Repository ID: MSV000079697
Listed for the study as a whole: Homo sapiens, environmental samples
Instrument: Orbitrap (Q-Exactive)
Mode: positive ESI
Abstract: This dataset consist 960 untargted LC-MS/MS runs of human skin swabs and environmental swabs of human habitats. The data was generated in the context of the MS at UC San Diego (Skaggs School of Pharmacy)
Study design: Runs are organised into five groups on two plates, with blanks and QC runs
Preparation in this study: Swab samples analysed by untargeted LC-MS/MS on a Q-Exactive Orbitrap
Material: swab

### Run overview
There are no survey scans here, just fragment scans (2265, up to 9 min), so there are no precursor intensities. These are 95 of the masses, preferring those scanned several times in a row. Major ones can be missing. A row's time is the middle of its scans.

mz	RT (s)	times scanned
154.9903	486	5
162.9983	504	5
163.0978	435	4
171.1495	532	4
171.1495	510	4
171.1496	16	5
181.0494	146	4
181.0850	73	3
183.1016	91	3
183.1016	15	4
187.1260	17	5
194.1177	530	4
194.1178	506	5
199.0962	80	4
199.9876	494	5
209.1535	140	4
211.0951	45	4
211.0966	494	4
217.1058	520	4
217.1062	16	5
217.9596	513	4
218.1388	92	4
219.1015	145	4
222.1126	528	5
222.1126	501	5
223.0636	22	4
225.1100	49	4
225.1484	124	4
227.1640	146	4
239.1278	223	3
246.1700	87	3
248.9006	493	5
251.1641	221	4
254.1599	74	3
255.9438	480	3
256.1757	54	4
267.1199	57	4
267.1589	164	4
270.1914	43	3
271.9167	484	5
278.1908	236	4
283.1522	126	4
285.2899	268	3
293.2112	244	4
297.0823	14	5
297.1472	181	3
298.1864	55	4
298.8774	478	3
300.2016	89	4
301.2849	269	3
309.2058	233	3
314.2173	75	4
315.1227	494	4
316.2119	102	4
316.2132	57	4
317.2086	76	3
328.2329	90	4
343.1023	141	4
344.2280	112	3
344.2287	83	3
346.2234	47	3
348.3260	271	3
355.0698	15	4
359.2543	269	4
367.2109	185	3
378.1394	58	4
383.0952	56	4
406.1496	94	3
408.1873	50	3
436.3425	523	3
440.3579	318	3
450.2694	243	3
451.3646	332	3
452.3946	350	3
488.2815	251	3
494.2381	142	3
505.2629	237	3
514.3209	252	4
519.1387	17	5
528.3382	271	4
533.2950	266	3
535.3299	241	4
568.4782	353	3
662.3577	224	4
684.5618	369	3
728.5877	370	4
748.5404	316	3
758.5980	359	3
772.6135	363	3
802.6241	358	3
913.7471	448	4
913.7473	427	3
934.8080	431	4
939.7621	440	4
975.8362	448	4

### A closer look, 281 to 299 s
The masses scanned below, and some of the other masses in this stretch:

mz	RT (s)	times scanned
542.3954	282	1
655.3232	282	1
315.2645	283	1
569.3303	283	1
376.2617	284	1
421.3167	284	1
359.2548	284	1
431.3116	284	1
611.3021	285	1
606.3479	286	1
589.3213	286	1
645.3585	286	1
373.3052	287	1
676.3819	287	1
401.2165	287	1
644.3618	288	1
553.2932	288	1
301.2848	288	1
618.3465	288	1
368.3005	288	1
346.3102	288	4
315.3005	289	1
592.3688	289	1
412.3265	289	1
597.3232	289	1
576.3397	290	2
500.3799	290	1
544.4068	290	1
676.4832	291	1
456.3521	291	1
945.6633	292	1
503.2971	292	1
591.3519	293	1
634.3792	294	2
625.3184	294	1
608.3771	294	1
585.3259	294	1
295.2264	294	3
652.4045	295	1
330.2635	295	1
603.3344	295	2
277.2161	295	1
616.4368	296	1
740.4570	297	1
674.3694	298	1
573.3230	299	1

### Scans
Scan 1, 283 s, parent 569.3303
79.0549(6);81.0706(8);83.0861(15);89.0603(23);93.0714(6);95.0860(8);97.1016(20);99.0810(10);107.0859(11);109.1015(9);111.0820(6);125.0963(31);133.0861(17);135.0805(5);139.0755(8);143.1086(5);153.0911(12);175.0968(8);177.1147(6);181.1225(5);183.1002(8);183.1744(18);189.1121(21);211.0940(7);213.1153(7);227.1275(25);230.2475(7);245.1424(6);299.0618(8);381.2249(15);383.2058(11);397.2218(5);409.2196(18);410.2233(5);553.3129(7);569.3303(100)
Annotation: Ion formula probably C28H50NaO10+.
Annotated peaks: 569.3303 C28H50NaO10+ (precursor); 409.2196 C20H34NaO7+; 381.2249 C19H34NaO6+; 227.1275 C12H19O4+; 211.0940 C9H16NaO4+; 189.1121 C9H17O4+; 183.1744 C12H23O+; 183.1002 C8H16NaO3+; 181.1225 C11H17O2+; 175.0968 C8H15O4+; 153.0911 C9H13O2+; 139.0755 C8H11O2+; 135.0805 C9H11O+; 125.0963 C8H13O+; 109.1015 C8H13+; 107.0859 C8H11+; 99.0810 C6H11O+; 97.1016 C7H13+; 95.0860 C7H11+; 89.0603 C4H9O2+; 83.0861 C6H11+; 81.0706 C6H9+; 79.0549 C6H7+

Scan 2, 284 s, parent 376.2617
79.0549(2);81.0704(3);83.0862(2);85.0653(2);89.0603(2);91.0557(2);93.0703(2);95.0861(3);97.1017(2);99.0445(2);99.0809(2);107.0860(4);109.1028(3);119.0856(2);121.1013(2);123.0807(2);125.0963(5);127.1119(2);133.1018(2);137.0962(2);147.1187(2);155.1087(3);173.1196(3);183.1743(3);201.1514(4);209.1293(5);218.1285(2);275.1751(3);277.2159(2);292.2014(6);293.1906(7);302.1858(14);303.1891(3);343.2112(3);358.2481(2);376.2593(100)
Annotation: C21H34N3O3+; most likely C21H33N3O3 as [M+H]+. No structure assigned. A better scan would help confirm this.
Structure candidates for C21H33N3O3 [M+H]+, most likely first: CC(C)(C)C(=O)Nc1cc(NC(=O)C(C)(C)C)cc(NC(=O)C(C)(C)C)c1: 31%; other: 69%
Annotated peaks: 376.2593 C21H34N3O3+ (precursor); 358.2481 C21H32N3O2+; 302.1858 C17H24N3O2+; 292.2014 C16H26N3O2+; 277.2159 C18H29O2+; 275.1751 C16H23N2O2+; 218.1285 C12H16N3O+; 209.1293 C11H17N2O2+; 201.1514 C14H19N+•; 183.1743 C12H23O+; 173.1196 C12H15N+•; 137.0962 C9H13O+; 127.1119 C8H15O+; 125.0963 C8H13O+; 123.0807 C8H11O+; 121.1013 C9H13+; 119.0856 C9H11+; 107.0860 C8H11+; 99.0809 C6H11O+; 99.0445 C5H7O2+; 97.1017 C7H13+; 95.0861 C7H11+; 93.0703 C7H9+; 85.0653 C5H9O+; 83.0862 C6H11+; 81.0704 C6H9+; 79.0549 C6H7+

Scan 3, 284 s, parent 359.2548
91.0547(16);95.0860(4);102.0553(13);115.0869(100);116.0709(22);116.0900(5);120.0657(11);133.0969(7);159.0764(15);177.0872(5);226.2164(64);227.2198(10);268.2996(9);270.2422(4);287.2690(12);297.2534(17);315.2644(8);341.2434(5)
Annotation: Ranked ion formulas (unconfirmed): C18H35N2O5+ 0.81. The first would be C18H34N2O5 as [M+H]+. Under C18H35N2O5+: assigned product ions: 341.2434 C18H33N2O4+, 315.2644 C17H35N2O3+, 297.2534 C17H33N2O2+, 287.2690 C16H35N2O2+, 270.2422 C16H32NO2+, 226.2164 C14H28NO+, 177.0872 C6H13N2O4+, 159.0764 C6H11N2O3+, 120.0657 C4H10NO3+, 116.0709 C5H10NO2+, 115.0869 C5H11N2O+, 102.0553 C4H8NO2+, 95.0860 C7H11+, 91.0547 C7H7+. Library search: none.

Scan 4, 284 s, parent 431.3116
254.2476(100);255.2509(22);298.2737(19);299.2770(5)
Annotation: C22H43N2O6+; most likely C22H42N2O6 as [M+H]+. No structure assigned. A better scan would help confirm this.
Structure candidates for C22H42N2O6 [M+H]+, most likely first: CCCCCCCCCCCCCC(=O)N(CCO)CCN(CC(=O)O)CC(=O)O: 37%; other: 63%
Annotated peaks: 298.2737 C18H36NO2+; 254.2476 C16H32NO+

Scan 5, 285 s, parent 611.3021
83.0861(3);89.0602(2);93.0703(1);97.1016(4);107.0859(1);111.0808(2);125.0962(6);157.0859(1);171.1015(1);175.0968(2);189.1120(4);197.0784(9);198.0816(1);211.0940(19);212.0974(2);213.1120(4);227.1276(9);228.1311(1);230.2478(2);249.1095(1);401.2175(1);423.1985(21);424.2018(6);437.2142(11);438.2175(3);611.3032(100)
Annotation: Ion formula probably C29H48NaO12+.
Annotated peaks: 611.3032 C29H48NaO12+ (precursor); 437.2142 C21H34NaO8+; 423.1985 C20H32NaO8+; 401.2175 C20H33O8+; 249.1095 C12H18NaO4+; 227.1276 C12H19O4+; 213.1120 C11H17O4+; 211.0940 C9H16NaO4+; 197.0784 C8H14NaO4+; 189.1120 C9H17O4+; 175.0968 C8H15O4+; 171.1015 C9H15O3+; 157.0859 C8H13O3+; 125.0962 C8H13O+; 111.0808 C7H11O+; 107.0859 C8H11+; 97.1016 C7H13+; 93.0703 C7H9+; 89.0602 C4H9O2+; 83.0861 C6H11+

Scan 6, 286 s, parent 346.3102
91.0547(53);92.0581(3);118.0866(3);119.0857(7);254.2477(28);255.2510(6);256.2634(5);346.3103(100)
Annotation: [M]+ of C23H40NO; a weak lead is CC(=O)CCCCCCCCCCCC[N+](C)(C)Cc1ccccc1 or something close to it.
Annotated peaks: 346.3103 C23H40NO+ (precursor); 256.2634 C16H34NO+; 254.2477 C16H32NO+; 119.0857 C9H11+; 91.0547 C7H7+

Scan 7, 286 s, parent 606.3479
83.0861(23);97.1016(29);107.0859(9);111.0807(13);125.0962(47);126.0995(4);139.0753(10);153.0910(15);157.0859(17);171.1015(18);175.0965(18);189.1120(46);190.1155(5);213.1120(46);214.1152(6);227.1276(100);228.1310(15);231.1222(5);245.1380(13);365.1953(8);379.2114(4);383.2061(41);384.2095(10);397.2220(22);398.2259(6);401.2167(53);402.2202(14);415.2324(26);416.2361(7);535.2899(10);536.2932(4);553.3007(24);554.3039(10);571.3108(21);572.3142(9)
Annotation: Ion formula probably C29H52NO12+.
Annotated peaks: 571.3108 C29H47O11+; 553.3007 C29H45O10+; 535.2899 C29H43O9+; 415.2324 C21H35O8+; 401.2167 C20H33O8+; 397.2220 C21H33O7+; 383.2061 C20H31O7+; 245.1380 C12H21O5+; 231.1222 C11H19O5+; 227.1276 C12H19O4+; 213.1120 C11H17O4+; 189.1120 C9H17O4+; 175.0965 C8H15O4+; 171.1015 C9H15O3+; 157.0859 C8H13O3+; 153.0910 C9H13O2+; 139.0753 C8H11O2+; 125.0962 C8H13O+; 111.0807 C7H11O+; 107.0859 C8H11+; 97.1016 C7H13+; 83.0861 C6H11+

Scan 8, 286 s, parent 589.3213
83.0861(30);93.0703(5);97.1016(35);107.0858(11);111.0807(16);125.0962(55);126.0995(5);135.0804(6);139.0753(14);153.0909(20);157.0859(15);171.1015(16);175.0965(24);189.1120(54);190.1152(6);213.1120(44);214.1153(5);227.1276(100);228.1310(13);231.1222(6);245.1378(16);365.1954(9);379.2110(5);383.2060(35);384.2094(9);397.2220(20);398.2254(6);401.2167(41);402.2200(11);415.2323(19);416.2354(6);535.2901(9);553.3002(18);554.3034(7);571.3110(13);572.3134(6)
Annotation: Ion formula probably C29H49O12+.
Annotated peaks: 571.3110 C29H47O11+; 553.3002 C29H45O10+; 535.2901 C29H43O9+; 415.2323 C21H35O8+; 401.2167 C20H33O8+; 397.2220 C21H33O7+; 383.2060 C20H31O7+; 379.2110 C21H31O6+; 365.1954 C20H29O6+; 245.1378 C12H21O5+; 231.1222 C11H19O5+; 227.1276 C12H19O4+; 213.1120 C11H17O4+; 189.1120 C9H17O4+; 175.0965 C8H15O4+; 171.1015 C9H15O3+; 157.0859 C8H13O3+; 153.0909 C9H13O2+; 139.0753 C8H11O2+; 135.0804 C9H11O+; 125.0962 C8H13O+; 111.0807 C7H11O+; 107.0858 C8H11+; 97.1016 C7H13+; 93.0703 C7H9+; 83.0861 C6H11+

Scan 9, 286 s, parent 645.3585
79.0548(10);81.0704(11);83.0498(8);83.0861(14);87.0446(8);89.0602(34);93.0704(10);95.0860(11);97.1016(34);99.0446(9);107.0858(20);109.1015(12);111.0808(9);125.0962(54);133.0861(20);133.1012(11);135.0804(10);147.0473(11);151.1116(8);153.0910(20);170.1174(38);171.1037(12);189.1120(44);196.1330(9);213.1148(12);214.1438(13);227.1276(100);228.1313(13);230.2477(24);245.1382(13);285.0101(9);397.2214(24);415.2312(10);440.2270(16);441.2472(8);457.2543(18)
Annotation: By mass alone: 111.0808 C7H11O+, 109.1015 C8H13+, 107.0858 C8H11+, 99.0446 C5H7O2+, 97.1016 C7H13+, 95.0860 C7H11+, 93.0704 C7H9+, 89.0602 C4H9O2+, 87.0446 C4H7O2+, 83.0861 C6H11+, 83.0498 C5H7O+, 81.0704 C6H9+, 79.0548 C6H7+. Ranked ion formulas (unconfirmed): C31H53N2O12+ 0.13. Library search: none.

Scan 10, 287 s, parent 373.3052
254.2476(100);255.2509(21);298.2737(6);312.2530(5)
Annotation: [M+H]+ of C20H40N2O4; a weak lead is CCCCCCCCCCCCCC(=O)NCCN(CCO)CC(=O)O or something close to it.
Annotated peaks: 312.2530 C18H34NO3+; 298.2737 C18H36NO2+; 254.2476 C16H32NO+

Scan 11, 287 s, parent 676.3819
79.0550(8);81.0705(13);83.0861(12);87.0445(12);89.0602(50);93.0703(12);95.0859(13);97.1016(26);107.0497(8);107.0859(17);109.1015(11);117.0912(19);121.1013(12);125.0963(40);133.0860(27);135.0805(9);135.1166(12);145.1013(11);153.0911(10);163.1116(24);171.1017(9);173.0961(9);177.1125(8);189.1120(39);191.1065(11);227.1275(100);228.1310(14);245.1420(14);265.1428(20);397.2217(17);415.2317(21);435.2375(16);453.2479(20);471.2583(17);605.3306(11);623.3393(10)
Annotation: By mass alone: 145.1013 C11H13+, 135.1166 C10H15+, 121.1013 C9H13+, 117.0912 C6H13O2+, 109.1015 C8H13+, 107.0859 C8H11+, 107.0497 C7H7O+, 97.1016 C7H13+, 95.0859 C7H11+, 93.0703 C7H9+, 89.0602 C4H9O2+, 87.0445 C4H7O2+, 83.0861 C6H11+, 81.0705 C6H9+, 79.0550 C6H7+. No formula scored well. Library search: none.

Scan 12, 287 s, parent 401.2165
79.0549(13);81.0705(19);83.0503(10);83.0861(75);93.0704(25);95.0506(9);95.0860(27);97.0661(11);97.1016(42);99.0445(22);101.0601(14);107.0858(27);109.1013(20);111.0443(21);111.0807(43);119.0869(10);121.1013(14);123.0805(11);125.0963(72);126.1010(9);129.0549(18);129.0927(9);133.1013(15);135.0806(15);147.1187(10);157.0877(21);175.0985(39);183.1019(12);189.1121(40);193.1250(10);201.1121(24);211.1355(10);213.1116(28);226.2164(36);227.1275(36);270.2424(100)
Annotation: The ion is C20H33O8+. A better scan would help confirm this.
Annotated peaks: 227.1275 C12H19O4+; 213.1116 C11H17O4+; 201.1121 C10H17O4+; 189.1121 C9H17O4+; 183.1019 C10H15O3+; 135.0806 C9H11O+; 129.0549 C6H9O3+; 125.0963 C8H13O+; 123.0805 C8H11O+; 121.1013 C9H13+; 111.0807 C7H11O+; 111.0443 C6H7O2+; 109.1013 C8H13+; 107.0858 C8H11+; 101.0601 C5H9O2+; 99.0445 C5H7O2+; 97.1016 C7H13+; 95.0860 C7H11+; 93.0704 C7H9+; 83.0861 C6H11+; 81.0705 C6H9+; 79.0549 C6H7+

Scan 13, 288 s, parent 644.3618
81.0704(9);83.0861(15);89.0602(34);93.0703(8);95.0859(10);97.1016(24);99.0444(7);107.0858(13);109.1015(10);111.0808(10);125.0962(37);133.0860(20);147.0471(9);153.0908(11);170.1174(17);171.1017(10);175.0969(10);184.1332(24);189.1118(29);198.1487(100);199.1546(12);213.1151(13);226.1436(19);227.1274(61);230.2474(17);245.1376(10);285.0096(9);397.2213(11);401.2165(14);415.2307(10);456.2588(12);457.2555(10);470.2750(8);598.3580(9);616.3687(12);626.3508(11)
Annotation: Ion formula probably C32H54NO12+. This ion alone may not settle the call.
Annotated peaks: 616.3687 C31H54NO11+; 598.3580 C31H52NO10+; 470.2750 C24H40NO8+; 456.2588 C23H38NO8+; 401.2165 C20H33O8+; 397.2213 C21H33O7+; 285.0096 C7H9O12+; 245.1376 C12H21O5+; 230.2474 C14H32NO+; 227.1274 C12H19O4+; 226.1436 C12H20NO3+; 213.1151 C14H15NO+•; 198.1487 C11H20NO2+; 189.1118 C9H17O4+; 184.1332 C10H18NO2+; 175.0969 C8H15O4+; 171.1017 C9H15O3+; 170.1174 C9H16NO2+; 153.0908 C9H13O2+; 125.0962 C8H13O+; 111.0808 C7H11O+; 109.1015 C8H13+; 107.0858 C8H11+; 99.0444 C5H7O2+; 97.1016 C7H13+; 95.0859 C7H11+; 93.0703 C7H9+; 89.0602 C4H9O2+; 83.0861 C6H11+; 81.0704 C6H9+

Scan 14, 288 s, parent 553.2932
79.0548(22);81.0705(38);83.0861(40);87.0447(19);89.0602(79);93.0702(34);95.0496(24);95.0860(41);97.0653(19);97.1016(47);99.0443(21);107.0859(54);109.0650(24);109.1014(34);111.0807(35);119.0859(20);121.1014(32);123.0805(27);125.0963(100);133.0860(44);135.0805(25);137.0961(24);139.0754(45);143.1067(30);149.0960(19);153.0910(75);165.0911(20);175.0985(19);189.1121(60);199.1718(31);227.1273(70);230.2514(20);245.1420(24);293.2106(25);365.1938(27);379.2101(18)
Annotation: By mass alone: 125.0963 C8H13O+, 121.1014 C9H13+, 119.0859 C9H11+, 111.0807 C7H11O+, 109.1014 C8H13+, 109.0650 C7H9O+, 107.0859 C8H11+, 99.0443 C5H7O2+, 97.1016 C7H13+, 97.0653 C6H9O+, 95.0860 C7H11+, 95.0496 C6H7O+, 93.0702 C7H9+, 89.0602 C4H9O2+, 87.0447 C4H7O2+, 83.0861 C6H11+, 81.0705 C6H9+, 79.0548 C6H7+. No formula scored well. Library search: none.

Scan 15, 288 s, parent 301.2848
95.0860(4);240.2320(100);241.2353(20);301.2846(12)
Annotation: Likely lauramidopropyl dimethylamine oxide, CCCCCCCCCCCC(=O)NCCC[N+](C)(C)[O-] or a close isomer (C17H36N2O2, [M+H]+).
Annotated peaks: 301.2846 C17H37N2O2+ (precursor); 240.2320 C15H30NO+; 95.0860 C7H11+

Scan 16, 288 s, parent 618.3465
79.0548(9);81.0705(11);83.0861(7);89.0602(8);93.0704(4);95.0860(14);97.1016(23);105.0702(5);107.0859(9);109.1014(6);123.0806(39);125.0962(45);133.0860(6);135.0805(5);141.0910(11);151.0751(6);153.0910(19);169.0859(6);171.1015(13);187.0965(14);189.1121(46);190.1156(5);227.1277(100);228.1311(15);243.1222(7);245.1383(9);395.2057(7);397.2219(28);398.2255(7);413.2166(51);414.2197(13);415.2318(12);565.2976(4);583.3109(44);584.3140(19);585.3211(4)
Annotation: Neutral losses: H2O + NH3 to 583.3109. By mass alone: 123.0806 C8H11O+, 109.1014 C8H13+, 107.0859 C8H11+, 105.0702 C8H9+, 97.1016 C7H13+, 95.0860 C7H11+, 89.0602 C4H9O2+, 83.0861 C6H11+, 81.0705 C6H9+, 79.0548 C6H7+. No formula scored well. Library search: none.

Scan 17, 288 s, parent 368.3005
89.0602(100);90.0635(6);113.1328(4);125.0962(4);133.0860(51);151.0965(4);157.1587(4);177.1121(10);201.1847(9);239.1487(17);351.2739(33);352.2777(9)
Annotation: [M+NH4]+ of C18H38O6; a weak lead is 3,6,9,12,15-Pentaoxatricosan-1-ol, CCCCCCCCOCCOCCOCCOCCOCCO or something close to it. Likely class: Organooxygen compounds.
Structure candidates for C18H38O6 [M+NH4]+, most likely first: 3,6,9,12,15-Pentaoxatricosan-1-ol, CCCCCCCCOCCOCCOCCOCCOCCO: 36%; other: 64%
Annotated peaks: 351.2739 C18H39O6+; 239.1487 C10H23O6+; 201.1847 C12H25O2+; 177.1121 C8H17O4+; 157.1587 C10H21O+; 151.0965 C6H15O4+; 125.0962 C8H13O+; 113.1328 C8H17+; 89.0602 C4H9O2+

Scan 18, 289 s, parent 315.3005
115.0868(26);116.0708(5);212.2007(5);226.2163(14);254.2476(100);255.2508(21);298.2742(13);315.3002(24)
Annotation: C18H39N2O2+; most likely C18H38N2O2 as [M+H]+. No structure assigned.
Annotated peaks: 315.3002 C18H39N2O2+ (precursor); 298.2742 C18H36NO2+; 254.2476 C16H32NO+; 226.2163 C14H28NO+; 212.2007 C13H26NO+; 116.0708 C5H10NO2+; 115.0868 C5H11N2O+

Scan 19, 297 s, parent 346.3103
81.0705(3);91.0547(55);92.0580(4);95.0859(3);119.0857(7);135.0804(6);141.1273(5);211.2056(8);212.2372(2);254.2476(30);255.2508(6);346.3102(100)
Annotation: C23H40NO+; most likely C23H40NO as [M]+. No structure assigned. Likely class: Benzene and substituted derivatives.
Structure candidates for C23H40NO [M]+, most likely first: CC(=O)CCCCCCCCCCCC[N+](C)(C)Cc1ccccc1: 25%; other: 75%
Annotated peaks: 346.3102 C23H40NO+ (precursor); 254.2476 C16H32NO+; 212.2372 C14H30N+; 211.2056 C14H27O+; 141.1273 C9H17O+; 135.0804 C9H11O+; 119.0857 C9H11+; 95.0859 C7H11+; 91.0547 C7H7+; 81.0705 C6H9+

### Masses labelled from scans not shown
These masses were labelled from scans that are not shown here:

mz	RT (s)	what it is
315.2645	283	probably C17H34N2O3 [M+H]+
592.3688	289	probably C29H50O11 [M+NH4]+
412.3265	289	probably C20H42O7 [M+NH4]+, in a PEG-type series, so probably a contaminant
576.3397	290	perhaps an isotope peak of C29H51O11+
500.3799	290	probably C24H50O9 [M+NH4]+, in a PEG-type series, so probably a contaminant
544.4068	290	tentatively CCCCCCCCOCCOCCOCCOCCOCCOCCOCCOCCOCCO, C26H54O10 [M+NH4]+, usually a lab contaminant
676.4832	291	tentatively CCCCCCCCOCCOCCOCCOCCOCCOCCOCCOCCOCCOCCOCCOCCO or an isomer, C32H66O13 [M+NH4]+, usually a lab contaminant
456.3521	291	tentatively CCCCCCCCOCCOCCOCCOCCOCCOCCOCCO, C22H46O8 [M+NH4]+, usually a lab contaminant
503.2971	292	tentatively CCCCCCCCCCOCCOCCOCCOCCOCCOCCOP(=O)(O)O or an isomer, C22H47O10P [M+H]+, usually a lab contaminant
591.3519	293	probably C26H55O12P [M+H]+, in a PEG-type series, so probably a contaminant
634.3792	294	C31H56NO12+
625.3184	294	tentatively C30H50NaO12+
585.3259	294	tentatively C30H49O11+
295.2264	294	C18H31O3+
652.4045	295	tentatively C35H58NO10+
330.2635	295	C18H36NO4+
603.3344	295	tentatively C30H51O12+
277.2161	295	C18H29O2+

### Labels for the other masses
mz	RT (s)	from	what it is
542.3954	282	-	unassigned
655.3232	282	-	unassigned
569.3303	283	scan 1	tentatively C28H50NaO10+
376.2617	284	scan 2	probably C21H33N3O3 [M+H]+
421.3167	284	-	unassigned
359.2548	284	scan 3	unassigned
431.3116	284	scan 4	probably C22H42N2O6 [M+H]+
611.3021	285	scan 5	tentatively C29H48NaO12+
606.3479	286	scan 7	tentatively C29H52NO12+
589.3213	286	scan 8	tentatively C29H49O12+
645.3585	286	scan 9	unassigned
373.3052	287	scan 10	tentatively CCCCCCCCCCCCCC(=O)NCCN(CCO)CC(=O)O or an isomer, C20H40N2O4 [M+H]+, usually a lab contaminant
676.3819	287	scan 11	unassigned
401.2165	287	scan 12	probably C20H33O8+
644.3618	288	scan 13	tentatively C32H54NO12+
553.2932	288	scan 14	unassigned
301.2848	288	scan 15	likely lauramidopropyl dimethylamine oxide or an isomer, C17H36N2O2 [M+H]+, usually a lab contaminant
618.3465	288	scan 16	unassigned
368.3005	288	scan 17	tentatively 3,6,9,12,15-Pentaoxatricosan-1-ol or an isomer, C18H38O6 [M+NH4]+, usually a lab contaminant
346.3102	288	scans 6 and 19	tentatively CC(=O)CCCCCCCCCCCC[N+](C)(C)Cc1ccccc1 or an isomer, C23H40NO [M]+, usually a lab contaminant
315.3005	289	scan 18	probably C18H38N2O2 [M+H]+
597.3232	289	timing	probably [M+Na]+ of the molecule that gives 592.3688 (C29H50O11)
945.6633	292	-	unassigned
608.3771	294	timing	probably [M+NH4]+ of the molecule that gives 591.3519 (C26H55O12P), in a PEG-type series, so probably a contaminant
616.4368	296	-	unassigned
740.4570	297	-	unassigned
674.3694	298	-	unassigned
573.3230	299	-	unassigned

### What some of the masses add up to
- At 289 s, 2 masses probably come from one molecule, C29H50O11: 592.3688 [M+NH4]+ and 597.3232 [M+Na]+.
- At 293 s, 2 masses probably come from one molecule, C26H55O12P, in a PEG-type series, so probably a contaminant: 591.3519 [M+H]+ and 608.3771 [M+NH4]+.